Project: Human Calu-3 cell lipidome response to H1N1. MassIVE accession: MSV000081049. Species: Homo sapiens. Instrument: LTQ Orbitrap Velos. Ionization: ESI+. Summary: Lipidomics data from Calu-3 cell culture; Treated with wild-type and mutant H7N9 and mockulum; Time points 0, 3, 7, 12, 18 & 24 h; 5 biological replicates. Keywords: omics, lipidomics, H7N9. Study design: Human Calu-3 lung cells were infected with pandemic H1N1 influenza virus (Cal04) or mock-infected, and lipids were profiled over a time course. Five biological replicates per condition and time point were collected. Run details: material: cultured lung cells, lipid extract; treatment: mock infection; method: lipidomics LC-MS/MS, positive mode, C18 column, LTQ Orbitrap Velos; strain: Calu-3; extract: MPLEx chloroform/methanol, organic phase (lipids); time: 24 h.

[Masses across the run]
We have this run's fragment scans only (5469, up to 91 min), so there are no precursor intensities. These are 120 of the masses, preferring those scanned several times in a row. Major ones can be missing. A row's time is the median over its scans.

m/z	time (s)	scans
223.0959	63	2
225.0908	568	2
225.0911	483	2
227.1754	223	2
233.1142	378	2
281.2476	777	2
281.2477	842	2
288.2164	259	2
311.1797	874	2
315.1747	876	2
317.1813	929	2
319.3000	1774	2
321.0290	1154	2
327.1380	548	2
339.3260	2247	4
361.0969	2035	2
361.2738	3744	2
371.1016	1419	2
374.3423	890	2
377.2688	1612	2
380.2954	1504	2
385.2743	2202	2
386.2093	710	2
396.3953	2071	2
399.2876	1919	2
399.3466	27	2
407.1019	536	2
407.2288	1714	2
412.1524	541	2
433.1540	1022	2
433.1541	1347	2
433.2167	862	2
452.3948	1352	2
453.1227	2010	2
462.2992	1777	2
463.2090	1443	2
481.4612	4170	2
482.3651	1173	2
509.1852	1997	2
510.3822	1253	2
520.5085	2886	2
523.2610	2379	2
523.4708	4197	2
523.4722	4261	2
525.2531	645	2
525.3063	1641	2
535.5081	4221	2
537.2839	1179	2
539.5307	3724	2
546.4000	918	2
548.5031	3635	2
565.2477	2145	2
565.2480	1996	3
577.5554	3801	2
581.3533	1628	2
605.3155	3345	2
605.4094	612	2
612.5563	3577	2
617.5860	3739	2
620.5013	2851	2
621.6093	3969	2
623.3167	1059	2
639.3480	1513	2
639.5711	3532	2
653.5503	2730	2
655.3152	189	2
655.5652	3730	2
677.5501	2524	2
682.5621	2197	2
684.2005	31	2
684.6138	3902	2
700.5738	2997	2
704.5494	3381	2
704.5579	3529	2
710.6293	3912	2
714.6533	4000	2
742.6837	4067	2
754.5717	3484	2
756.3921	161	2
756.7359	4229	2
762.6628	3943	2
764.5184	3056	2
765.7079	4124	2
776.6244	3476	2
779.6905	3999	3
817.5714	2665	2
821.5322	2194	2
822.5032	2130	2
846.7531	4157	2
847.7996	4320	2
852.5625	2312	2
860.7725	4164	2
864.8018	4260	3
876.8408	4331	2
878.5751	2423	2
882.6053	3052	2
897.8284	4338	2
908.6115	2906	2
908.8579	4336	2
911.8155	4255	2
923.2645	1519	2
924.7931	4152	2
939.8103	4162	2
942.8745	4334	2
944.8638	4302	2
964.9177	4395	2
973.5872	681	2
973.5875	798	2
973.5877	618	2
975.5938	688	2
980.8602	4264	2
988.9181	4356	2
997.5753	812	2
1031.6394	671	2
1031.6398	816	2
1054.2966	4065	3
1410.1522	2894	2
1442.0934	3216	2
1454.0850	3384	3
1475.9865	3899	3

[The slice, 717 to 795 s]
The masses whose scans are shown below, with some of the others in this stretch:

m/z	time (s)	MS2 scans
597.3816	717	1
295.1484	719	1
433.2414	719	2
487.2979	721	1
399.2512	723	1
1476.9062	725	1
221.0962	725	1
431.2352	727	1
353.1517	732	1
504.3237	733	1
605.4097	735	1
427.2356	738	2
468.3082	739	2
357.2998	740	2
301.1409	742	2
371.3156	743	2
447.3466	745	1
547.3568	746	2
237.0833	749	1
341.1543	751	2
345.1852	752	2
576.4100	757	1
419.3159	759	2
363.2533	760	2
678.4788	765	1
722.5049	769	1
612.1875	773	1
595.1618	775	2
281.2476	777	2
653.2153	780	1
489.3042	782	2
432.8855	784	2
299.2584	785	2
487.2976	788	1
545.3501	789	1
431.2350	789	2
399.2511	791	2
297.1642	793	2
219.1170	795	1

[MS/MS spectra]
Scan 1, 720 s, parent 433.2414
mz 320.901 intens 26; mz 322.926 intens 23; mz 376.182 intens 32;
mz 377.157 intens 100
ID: Best ion formula, uncertain: C28H34ClN2+. A better scan would help confirm this. Much of the strong signal is not assigned to this ion.

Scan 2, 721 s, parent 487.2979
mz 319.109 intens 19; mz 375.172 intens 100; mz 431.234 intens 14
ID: Ion C29H44O4P+, likely [M+H]+ of C29H43O4P; structure open. (p = 0.94).
Annotated peaks: 431.234: C25H36O4P+ (loss of C4H8); 375.172: C21H28O4P+; 319.109: C17H20O4P+
Structure candidates for C29H43O4P [M+H]+, most likely first: CC(C)(C)c1cc2c(c(C(C)(C)C)c1)OP(=O)(O)Oc1c(cc(C(C)(C)C)cc1C(C)(C)C)C2: 0.48; CC(C)(C)c1ccc2c(C(C)(C)C)c1Cc1c(C(C)(C)C)ccc(c1C(C)(C)C)OP(=O)(O)O2: 0.04; COP1(=O)Oc2c(cc(C(C)(C)C)cc2C(C)(C)C)-c2cc(C(C)(C)C)cc(C(C)(C)C)c2O1: 0.04; CC(C)(C)c1cc2c(c(C(C)(C)C)c1)Cc1c(cc(C(C)(C)C)cc1C(C)(C)C)OP(=O)(O)O2: 0.04; something else: 0.40

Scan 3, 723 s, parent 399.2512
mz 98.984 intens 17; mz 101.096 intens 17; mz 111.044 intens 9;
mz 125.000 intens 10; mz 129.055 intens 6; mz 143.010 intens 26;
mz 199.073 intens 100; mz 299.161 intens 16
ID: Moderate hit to Tri(butoxyethyl)phosphate, CCCCOCCOP(=O)(OCCOCCCC)OCCOCCCC; C18H39O7P as [M+H]+. The formula is firmer than the structure.
Annotated peaks: 299.161: C12H28O6P+; 199.073: C6H16O5P+; 143.010: C2H8O5P+; 125.000: C2H6O4P+

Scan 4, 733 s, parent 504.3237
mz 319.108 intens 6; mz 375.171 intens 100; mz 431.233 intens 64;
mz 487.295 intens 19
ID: Best ion formula, uncertain: C29H47NO4P+. (p = 0.59).
Annotated peaks: 487.295: C29H44O4P+ (loss of NH3); 431.233: C25H36O4P+ (loss of C4H11N); 375.171: C21H28O4P+; 319.108: C17H20O4P+
Structure candidates for C29H43O4P [M+NH4]+, most likely first: CC(C)(C)c1cc2c(c(C(C)(C)C)c1)OP(=O)(O)Oc1c(cc(C(C)(C)C)cc1C(C)(C)C)C2: 0.38; something else: 0.62

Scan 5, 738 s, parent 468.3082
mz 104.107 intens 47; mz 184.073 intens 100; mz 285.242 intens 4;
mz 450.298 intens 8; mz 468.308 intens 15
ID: [M+H]+ of LPC 14:0, C22H46NO7P (rule-based lipid annotation).
Annotated peaks: 468.308: C22H47NO7P+ (precursor); 450.298: C22H45NO6P+ (loss of H2O); 285.242: C17H33O3+; 184.073: C5H15NO4P+; 104.107: C5H14NO+

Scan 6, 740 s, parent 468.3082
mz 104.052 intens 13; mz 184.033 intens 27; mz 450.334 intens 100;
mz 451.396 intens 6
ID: Composition C22H47NO7P+; not identified further. A better scan would help confirm this. Much of the strong signal is not assigned to this ion.

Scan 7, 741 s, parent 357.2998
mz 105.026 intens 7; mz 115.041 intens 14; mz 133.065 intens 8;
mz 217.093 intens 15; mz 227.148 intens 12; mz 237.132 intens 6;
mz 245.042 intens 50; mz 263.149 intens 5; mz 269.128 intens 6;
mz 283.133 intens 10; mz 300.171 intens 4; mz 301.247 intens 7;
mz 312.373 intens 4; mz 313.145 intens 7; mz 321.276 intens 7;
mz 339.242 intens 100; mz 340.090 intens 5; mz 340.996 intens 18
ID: Best ion formula, uncertain: C21H41O4+. A better scan would help confirm this. Much of the strong signal is not assigned to this ion.

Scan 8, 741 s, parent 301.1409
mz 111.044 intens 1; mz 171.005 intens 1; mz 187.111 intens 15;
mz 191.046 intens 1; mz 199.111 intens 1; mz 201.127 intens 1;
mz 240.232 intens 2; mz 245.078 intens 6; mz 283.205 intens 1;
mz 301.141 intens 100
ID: Ion C16H22NaO4+, likely [M+Na]+ of C16H22O4; structure open. (p = 0.95).
Annotated peaks: 301.141: C16H22NaO4+ (precursor); 245.078: C12H14NaO4+ (loss of C4H8); 201.127: C14H17O+; 199.111: C14H15O+; 187.111: C13H15O+; 111.044: C6H7O2+
Structure candidates for C16H22O4 [M+Na]+, most likely first: Diisobutyl phthalate, CC(C)COC(=O)c1ccccc1C(=O)OCC(C)C: 0.37; Dibutyl terephthalate, CCCCOC(=O)c1ccc(C(=O)OCCCC)cc1: 0.09; bis(2-methylpropyl) benzene-1,4-dicarboxylate, CC(C)COC(=O)c1ccc(C(=O)OCC(C)C)cc1: 0.04; something else: 0.50

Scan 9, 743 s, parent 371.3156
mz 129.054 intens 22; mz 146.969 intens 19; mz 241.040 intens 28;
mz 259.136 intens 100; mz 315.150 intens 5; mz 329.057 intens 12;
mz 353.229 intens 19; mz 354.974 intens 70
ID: Composition C22H43O4+; not identified further. A better scan would help confirm this. Much of the strong signal is not assigned to this ion.

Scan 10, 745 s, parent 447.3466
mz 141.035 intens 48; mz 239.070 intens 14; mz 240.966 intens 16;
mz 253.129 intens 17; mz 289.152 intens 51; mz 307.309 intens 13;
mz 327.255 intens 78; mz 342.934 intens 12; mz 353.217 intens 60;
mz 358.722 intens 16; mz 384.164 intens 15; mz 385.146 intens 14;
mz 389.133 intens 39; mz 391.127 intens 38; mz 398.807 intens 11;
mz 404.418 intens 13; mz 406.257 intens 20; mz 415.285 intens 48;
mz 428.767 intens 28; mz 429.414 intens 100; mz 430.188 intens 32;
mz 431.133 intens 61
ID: Best ion formula, uncertain: C28H47O4+. Much of the strong signal is not assigned to this ion.

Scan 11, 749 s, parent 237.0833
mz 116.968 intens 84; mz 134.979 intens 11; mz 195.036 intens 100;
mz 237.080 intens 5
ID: Likely inorganic or metal-containing ion. (p = 0.93)

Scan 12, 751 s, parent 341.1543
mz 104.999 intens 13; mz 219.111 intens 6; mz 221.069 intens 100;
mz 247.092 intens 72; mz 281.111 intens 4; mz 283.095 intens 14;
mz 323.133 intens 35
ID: Best ion formula, uncertain: C24H21O2+. A better scan would help confirm this. Much of the strong signal is not assigned to this ion.

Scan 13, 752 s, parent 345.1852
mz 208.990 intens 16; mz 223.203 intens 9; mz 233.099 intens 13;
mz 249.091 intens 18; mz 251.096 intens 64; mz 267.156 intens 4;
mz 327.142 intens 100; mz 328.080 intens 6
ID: Best ion formula, uncertain: C24H25O2+. A better scan would help confirm this. Much of the strong signal is not assigned to this ion.

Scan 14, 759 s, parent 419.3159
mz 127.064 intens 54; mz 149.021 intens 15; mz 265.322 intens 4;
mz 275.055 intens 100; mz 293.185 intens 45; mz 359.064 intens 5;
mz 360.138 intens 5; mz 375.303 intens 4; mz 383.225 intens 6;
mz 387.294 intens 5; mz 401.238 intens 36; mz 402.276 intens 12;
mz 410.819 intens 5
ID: Best ion formula, uncertain: C26H43O4+. A better scan would help confirm this. Much of the strong signal is not assigned to this ion.

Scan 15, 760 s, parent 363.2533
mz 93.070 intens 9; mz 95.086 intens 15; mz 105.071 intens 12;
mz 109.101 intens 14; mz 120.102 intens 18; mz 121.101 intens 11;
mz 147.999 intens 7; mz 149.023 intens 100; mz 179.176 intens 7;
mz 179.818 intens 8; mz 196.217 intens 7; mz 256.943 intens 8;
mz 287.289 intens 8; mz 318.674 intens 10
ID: Composition C22H35O4+; not identified further. (p = 0.95).
Annotated peaks: 149.023: C8H5O3+; 121.101: C9H13+; 109.101: C8H13+; 105.071: C8H9+; 95.086: C7H11+; 93.070: C7H9+

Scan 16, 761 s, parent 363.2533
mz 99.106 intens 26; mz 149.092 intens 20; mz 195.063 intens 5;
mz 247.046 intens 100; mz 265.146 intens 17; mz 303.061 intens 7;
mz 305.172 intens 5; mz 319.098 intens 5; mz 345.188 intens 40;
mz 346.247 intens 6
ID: Composition C22H35O4+; not identified further. A better scan would help confirm this. Much of the strong signal is not assigned to this ion.

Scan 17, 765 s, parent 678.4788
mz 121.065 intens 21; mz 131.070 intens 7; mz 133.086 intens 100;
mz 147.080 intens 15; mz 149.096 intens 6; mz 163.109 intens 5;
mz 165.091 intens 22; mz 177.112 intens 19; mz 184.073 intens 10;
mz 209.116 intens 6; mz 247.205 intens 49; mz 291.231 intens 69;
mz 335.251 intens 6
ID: Tentatively CCCCCCCCCc1ccc(OCCOCCOCCOCCOCCOCCOCCOCCOCCOCCO)cc1 or a related isomer (C35H64O11, [M+NH4]+). (p = 0.52).
Annotated peaks: 291.231: C19H31O2+; 247.205: C17H27O+; 209.116: C12H17O3+; 177.112: C8H17O4+; 165.091: C10H13O2+; 149.096: C10H13O+; 147.080: C10H11O+; 133.086: C6H13O3+; 131.070: C6H11O3+; 121.065: C8H9O+
Structure candidates for C35H64O11 [M+NH4]+, most likely first: CCCCCCCCCc1ccc(OCCOCCOCCOCCOCCOCCOCCOCCOCCOCCO)cc1: 0.18; CC(C)CC(C)CC(C)c1ccc(OCCOCCOCCOCCOCCOCCOCCOCCOCCOCCO)cc1: 0.06; CCC(C)CCC(CC)c1ccc(OCCOCCOCCOCCOCCOCCOCCOCCOCCOCCO)cc1: 0.06; CCCCCCC(C)(C)c1ccc(OCCOCCOCCOCCOCCOCCOCCOCCOCCOCCO)cc1: 0.04; CC(C)CCCCCCc1ccc(OCCOCCOCCOCCOCCOCCOCCOCCOCCOCCO)cc1: 0.03; something else: 0.63

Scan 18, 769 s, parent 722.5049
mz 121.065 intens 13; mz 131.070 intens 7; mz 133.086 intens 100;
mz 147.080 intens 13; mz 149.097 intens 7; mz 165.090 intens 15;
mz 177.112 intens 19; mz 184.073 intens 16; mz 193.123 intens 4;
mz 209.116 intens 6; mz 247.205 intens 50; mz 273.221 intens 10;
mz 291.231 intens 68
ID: Tentatively CCCCCCCCCc1ccc(OCCOCCOCCOCCOCCOCCOCCOCCOCCOCCOCCO)cc1 or a related isomer (C37H68O12, [M+NH4]+). (p = 0.52).
Annotated peaks: 291.231: C19H31O2+; 273.221: C19H29O+; 247.205: C17H27O+; 177.112: C8H17O4+; 165.090: C10H13O2+; 149.097: C10H13O+; 147.080: C10H11O+; 133.086: C6H13O3+; 131.070: C6H11O3+; 121.065: C8H9O+
Structure candidates for C37H68O12 [M+NH4]+, most likely first: CCCCCCCCCc1ccc(OCCOCCOCCOCCOCCOCCOCCOCCOCCOCCOCCO)cc1: 0.22; CCCCCCC(C)(C)c1ccc(OCCOCCOCCOCCOCCOCCOCCOCCOCCOCCOCCO)cc1: 0.05; CCC(C)CCC(CC)c1ccc(OCCOCCOCCOCCOCCOCCOCCOCCOCCOCCOCCO)cc1: 0.05; CCCCCC(C)(CC)c1ccc(OCCOCCOCCOCCOCCOCCOCCOCCOCCOCCOCCO)cc1: 0.04; something else: 0.64

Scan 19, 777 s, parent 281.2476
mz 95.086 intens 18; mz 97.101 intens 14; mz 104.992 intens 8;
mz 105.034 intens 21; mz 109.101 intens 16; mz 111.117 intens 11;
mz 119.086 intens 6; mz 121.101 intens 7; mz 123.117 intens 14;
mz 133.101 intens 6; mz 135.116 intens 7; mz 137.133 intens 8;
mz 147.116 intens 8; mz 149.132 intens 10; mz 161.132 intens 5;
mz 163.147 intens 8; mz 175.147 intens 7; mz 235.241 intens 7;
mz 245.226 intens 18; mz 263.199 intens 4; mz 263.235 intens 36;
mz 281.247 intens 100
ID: Composition C18H33O2+; not identified further. (p = 1.00).
Annotated peaks: 281.247: C18H33O2+ (precursor); 245.226: C18H29+ (loss of 2 H2O); 235.241: C17H31+ (loss of CH2O2); 163.147: C12H19+; 149.132: C11H17+; 147.116: C11H15+; 137.133: C10H17+; 135.116: C10H15+; 133.101: C10H13+; 123.117: C9H15+; 121.101: C9H13+; 119.086: C9H11+; 111.117: C8H15+; 109.101: C8H13+; 97.101: C7H13+; 95.086: C7H11+

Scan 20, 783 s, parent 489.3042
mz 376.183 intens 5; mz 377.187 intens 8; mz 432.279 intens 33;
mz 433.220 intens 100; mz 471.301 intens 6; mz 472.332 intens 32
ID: Best ion formula, uncertain: C29H44O4P+. The selected precursor is its M+2 isotope peak.

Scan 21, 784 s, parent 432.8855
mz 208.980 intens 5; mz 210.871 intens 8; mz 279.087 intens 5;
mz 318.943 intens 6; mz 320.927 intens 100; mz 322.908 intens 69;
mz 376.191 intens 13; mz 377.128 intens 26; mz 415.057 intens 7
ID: Likely inorganic or metal-containing ion. A better scan would help confirm this. (p = 0.78)

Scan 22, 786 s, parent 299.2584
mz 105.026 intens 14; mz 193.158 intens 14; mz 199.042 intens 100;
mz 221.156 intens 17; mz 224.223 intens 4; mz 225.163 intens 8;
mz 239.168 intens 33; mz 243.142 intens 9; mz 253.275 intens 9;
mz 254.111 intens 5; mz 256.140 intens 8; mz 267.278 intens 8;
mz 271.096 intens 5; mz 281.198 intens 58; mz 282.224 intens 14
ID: Best ion formula, uncertain: C18H35O3+. A better scan would help confirm this. Much of the strong signal is not assigned to this ion.

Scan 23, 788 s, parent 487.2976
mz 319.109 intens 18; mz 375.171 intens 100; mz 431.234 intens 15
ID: Ion C29H44O4P+, likely [M+H]+ of C29H43O4P; structure open. (p = 0.94). Class: Organic phosphoric acids and derivatives.
Annotated peaks: 431.234: C25H36O4P+ (loss of C4H8); 375.171: C21H28O4P+; 319.109: C17H20O4P+
Structure candidates for C29H43O4P [M+H]+, most likely first: CC(C)(C)c1cc2c(c(C(C)(C)C)c1)OP(=O)(O)Oc1c(cc(C(C)(C)C)cc1C(C)(C)C)C2: 0.48; CC(C)(C)c1ccc2c(C(C)(C)C)c1Cc1c(C(C)(C)C)ccc(c1C(C)(C)C)OP(=O)(O)O2: 0.04; COP1(=O)Oc2c(cc(C(C)(C)C)cc2C(C)(C)C)-c2cc(C(C)(C)C)cc(C(C)(C)C)c2O1: 0.04; CC(C)(C)c1cc2c(c(C(C)(C)C)c1)Cc1c(cc(C(C)(C)C)cc1C(C)(C)C)OP(=O)(O)O2: 0.04; something else: 0.40

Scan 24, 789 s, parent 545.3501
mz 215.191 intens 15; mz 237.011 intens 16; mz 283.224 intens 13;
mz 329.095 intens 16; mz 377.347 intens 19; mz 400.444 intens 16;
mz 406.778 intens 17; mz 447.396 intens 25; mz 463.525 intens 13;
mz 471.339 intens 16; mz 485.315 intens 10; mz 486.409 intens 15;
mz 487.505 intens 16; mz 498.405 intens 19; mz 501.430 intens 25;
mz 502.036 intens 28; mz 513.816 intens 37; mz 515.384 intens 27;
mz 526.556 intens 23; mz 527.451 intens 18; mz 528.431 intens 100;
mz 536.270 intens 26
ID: Best ion formula, uncertain: C31H50N2O4P+. Another ion of the same compound would help confirm this. Much of the strong signal is not assigned to this ion.

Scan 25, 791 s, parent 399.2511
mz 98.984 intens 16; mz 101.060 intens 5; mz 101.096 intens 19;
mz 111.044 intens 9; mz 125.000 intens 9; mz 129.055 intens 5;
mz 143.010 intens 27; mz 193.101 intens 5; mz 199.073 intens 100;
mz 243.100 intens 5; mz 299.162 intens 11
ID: Tentative: Tri(butoxyethyl)phosphate (C18H39O7P, [M+H]+), CCCCOCCOP(=O)(OCCOCCCC)OCCOCCCC, or a close isomer. (Organic acids and derivatives / Organic phosphoric acids and derivatives).
Annotated peaks: 299.162: C12H28O6P+; 243.100: C8H20O6P+; 199.073: C6H16O5P+; 143.010: C2H8O5P+; 125.000: C2H6O4P+

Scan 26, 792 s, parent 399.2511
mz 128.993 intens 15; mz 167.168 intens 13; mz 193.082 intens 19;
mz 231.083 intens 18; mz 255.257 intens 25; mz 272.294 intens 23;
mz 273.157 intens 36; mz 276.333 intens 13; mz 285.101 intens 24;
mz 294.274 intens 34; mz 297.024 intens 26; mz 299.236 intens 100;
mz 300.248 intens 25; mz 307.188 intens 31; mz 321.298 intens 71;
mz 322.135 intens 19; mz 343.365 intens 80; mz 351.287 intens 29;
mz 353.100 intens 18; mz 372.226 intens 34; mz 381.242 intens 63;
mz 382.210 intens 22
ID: Composition C18H40O7P+; not identified further. A better scan would help confirm this.

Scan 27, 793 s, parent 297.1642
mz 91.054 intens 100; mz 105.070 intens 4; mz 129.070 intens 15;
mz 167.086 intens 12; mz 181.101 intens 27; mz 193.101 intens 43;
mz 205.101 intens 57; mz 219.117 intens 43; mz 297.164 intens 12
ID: Composition C23H21+; not identified further. (p = 0.94).
Annotated peaks: 297.164: C23H21+ (precursor); 219.117: C17H15+ (loss of C6H6); 205.101: C16H13+ (loss of C7H8); 193.101: C15H13+; 181.101: C14H13+; 167.086: C13H11+; 129.070: C10H9+; 105.070: C8H9+; 91.054: C7H7+

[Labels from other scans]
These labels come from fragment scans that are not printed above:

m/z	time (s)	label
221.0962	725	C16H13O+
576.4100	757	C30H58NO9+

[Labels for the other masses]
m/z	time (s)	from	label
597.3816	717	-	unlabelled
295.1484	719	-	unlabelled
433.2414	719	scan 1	tentatively C28H34ClN2+ (the spectrum may be mixed)
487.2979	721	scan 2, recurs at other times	probably C29H43O4P [M+H]+ (perhaps background, or a peak's tail)
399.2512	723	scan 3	tentatively Tri(butoxyethyl)phosphate or an isomer, C18H39O7P [M+H]+, usually a lab contaminant
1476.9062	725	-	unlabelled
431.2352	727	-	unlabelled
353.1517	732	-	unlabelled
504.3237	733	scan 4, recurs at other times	tentatively C29H47NO4P+ (perhaps background, or a peak's tail)
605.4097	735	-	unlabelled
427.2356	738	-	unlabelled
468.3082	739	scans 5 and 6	LPC 14:0, C22H46NO7P [M+H]+
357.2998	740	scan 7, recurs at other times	tentatively C21H41O4+ (the spectrum may be mixed) (perhaps background, or a peak's tail)
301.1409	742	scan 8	probably C16H22O4 [M+Na]+
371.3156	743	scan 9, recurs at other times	probably C22H43O4+ (the spectrum may be mixed) (perhaps background, or a peak's tail)
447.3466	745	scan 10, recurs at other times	tentatively C28H47O4+ (the spectrum may be mixed) (perhaps background, or a peak's tail)
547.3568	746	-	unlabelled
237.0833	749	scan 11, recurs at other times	probably an inorganic or metal-containing ion (perhaps background, or a peak's tail)
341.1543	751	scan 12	tentatively C24H21O2+ (the spectrum may be mixed)
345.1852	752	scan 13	tentatively C24H25O2+ (the spectrum may be mixed)
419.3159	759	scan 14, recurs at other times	tentatively C26H43O4+ (the spectrum may be mixed) (perhaps background, or a peak's tail)
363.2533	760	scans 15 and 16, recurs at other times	C22H35O4+ (perhaps background, or a peak's tail)
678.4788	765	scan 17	tentatively CCCCCCCCCc1ccc(OCCOCCOCCOCCOCCOCCOCCOCCOCCOCCO)cc1 or an isomer, C35H64O11 [M+NH4]+, usually a lab contaminant
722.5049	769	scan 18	tentatively CCCCCCCCCc1ccc(OCCOCCOCCOCCOCCOCCOCCOCCOCCOCCOCCO)cc1 or an isomer, C37H68O12 [M+NH4]+, usually a lab contaminant
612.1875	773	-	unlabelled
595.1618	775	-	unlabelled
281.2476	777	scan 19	C18H33O2+
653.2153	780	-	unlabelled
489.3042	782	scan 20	perhaps an isotope peak of C29H44O4P+
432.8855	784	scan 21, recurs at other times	probably an inorganic or metal-containing ion (perhaps background, or a peak's tail)
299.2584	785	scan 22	tentatively C18H35O3+ (the spectrum may be mixed)
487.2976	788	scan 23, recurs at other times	probably C29H43O4P [M+H]+ (perhaps background, or a peak's tail)
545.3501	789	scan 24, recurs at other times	tentatively C31H50N2O4P+ (the spectrum may be mixed) (perhaps background, or a peak's tail)
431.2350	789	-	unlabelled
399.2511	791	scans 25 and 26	tentatively Tri(butoxyethyl)phosphate or an isomer, C18H39O7P [M+H]+, usually a lab contaminant
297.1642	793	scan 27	C23H21+
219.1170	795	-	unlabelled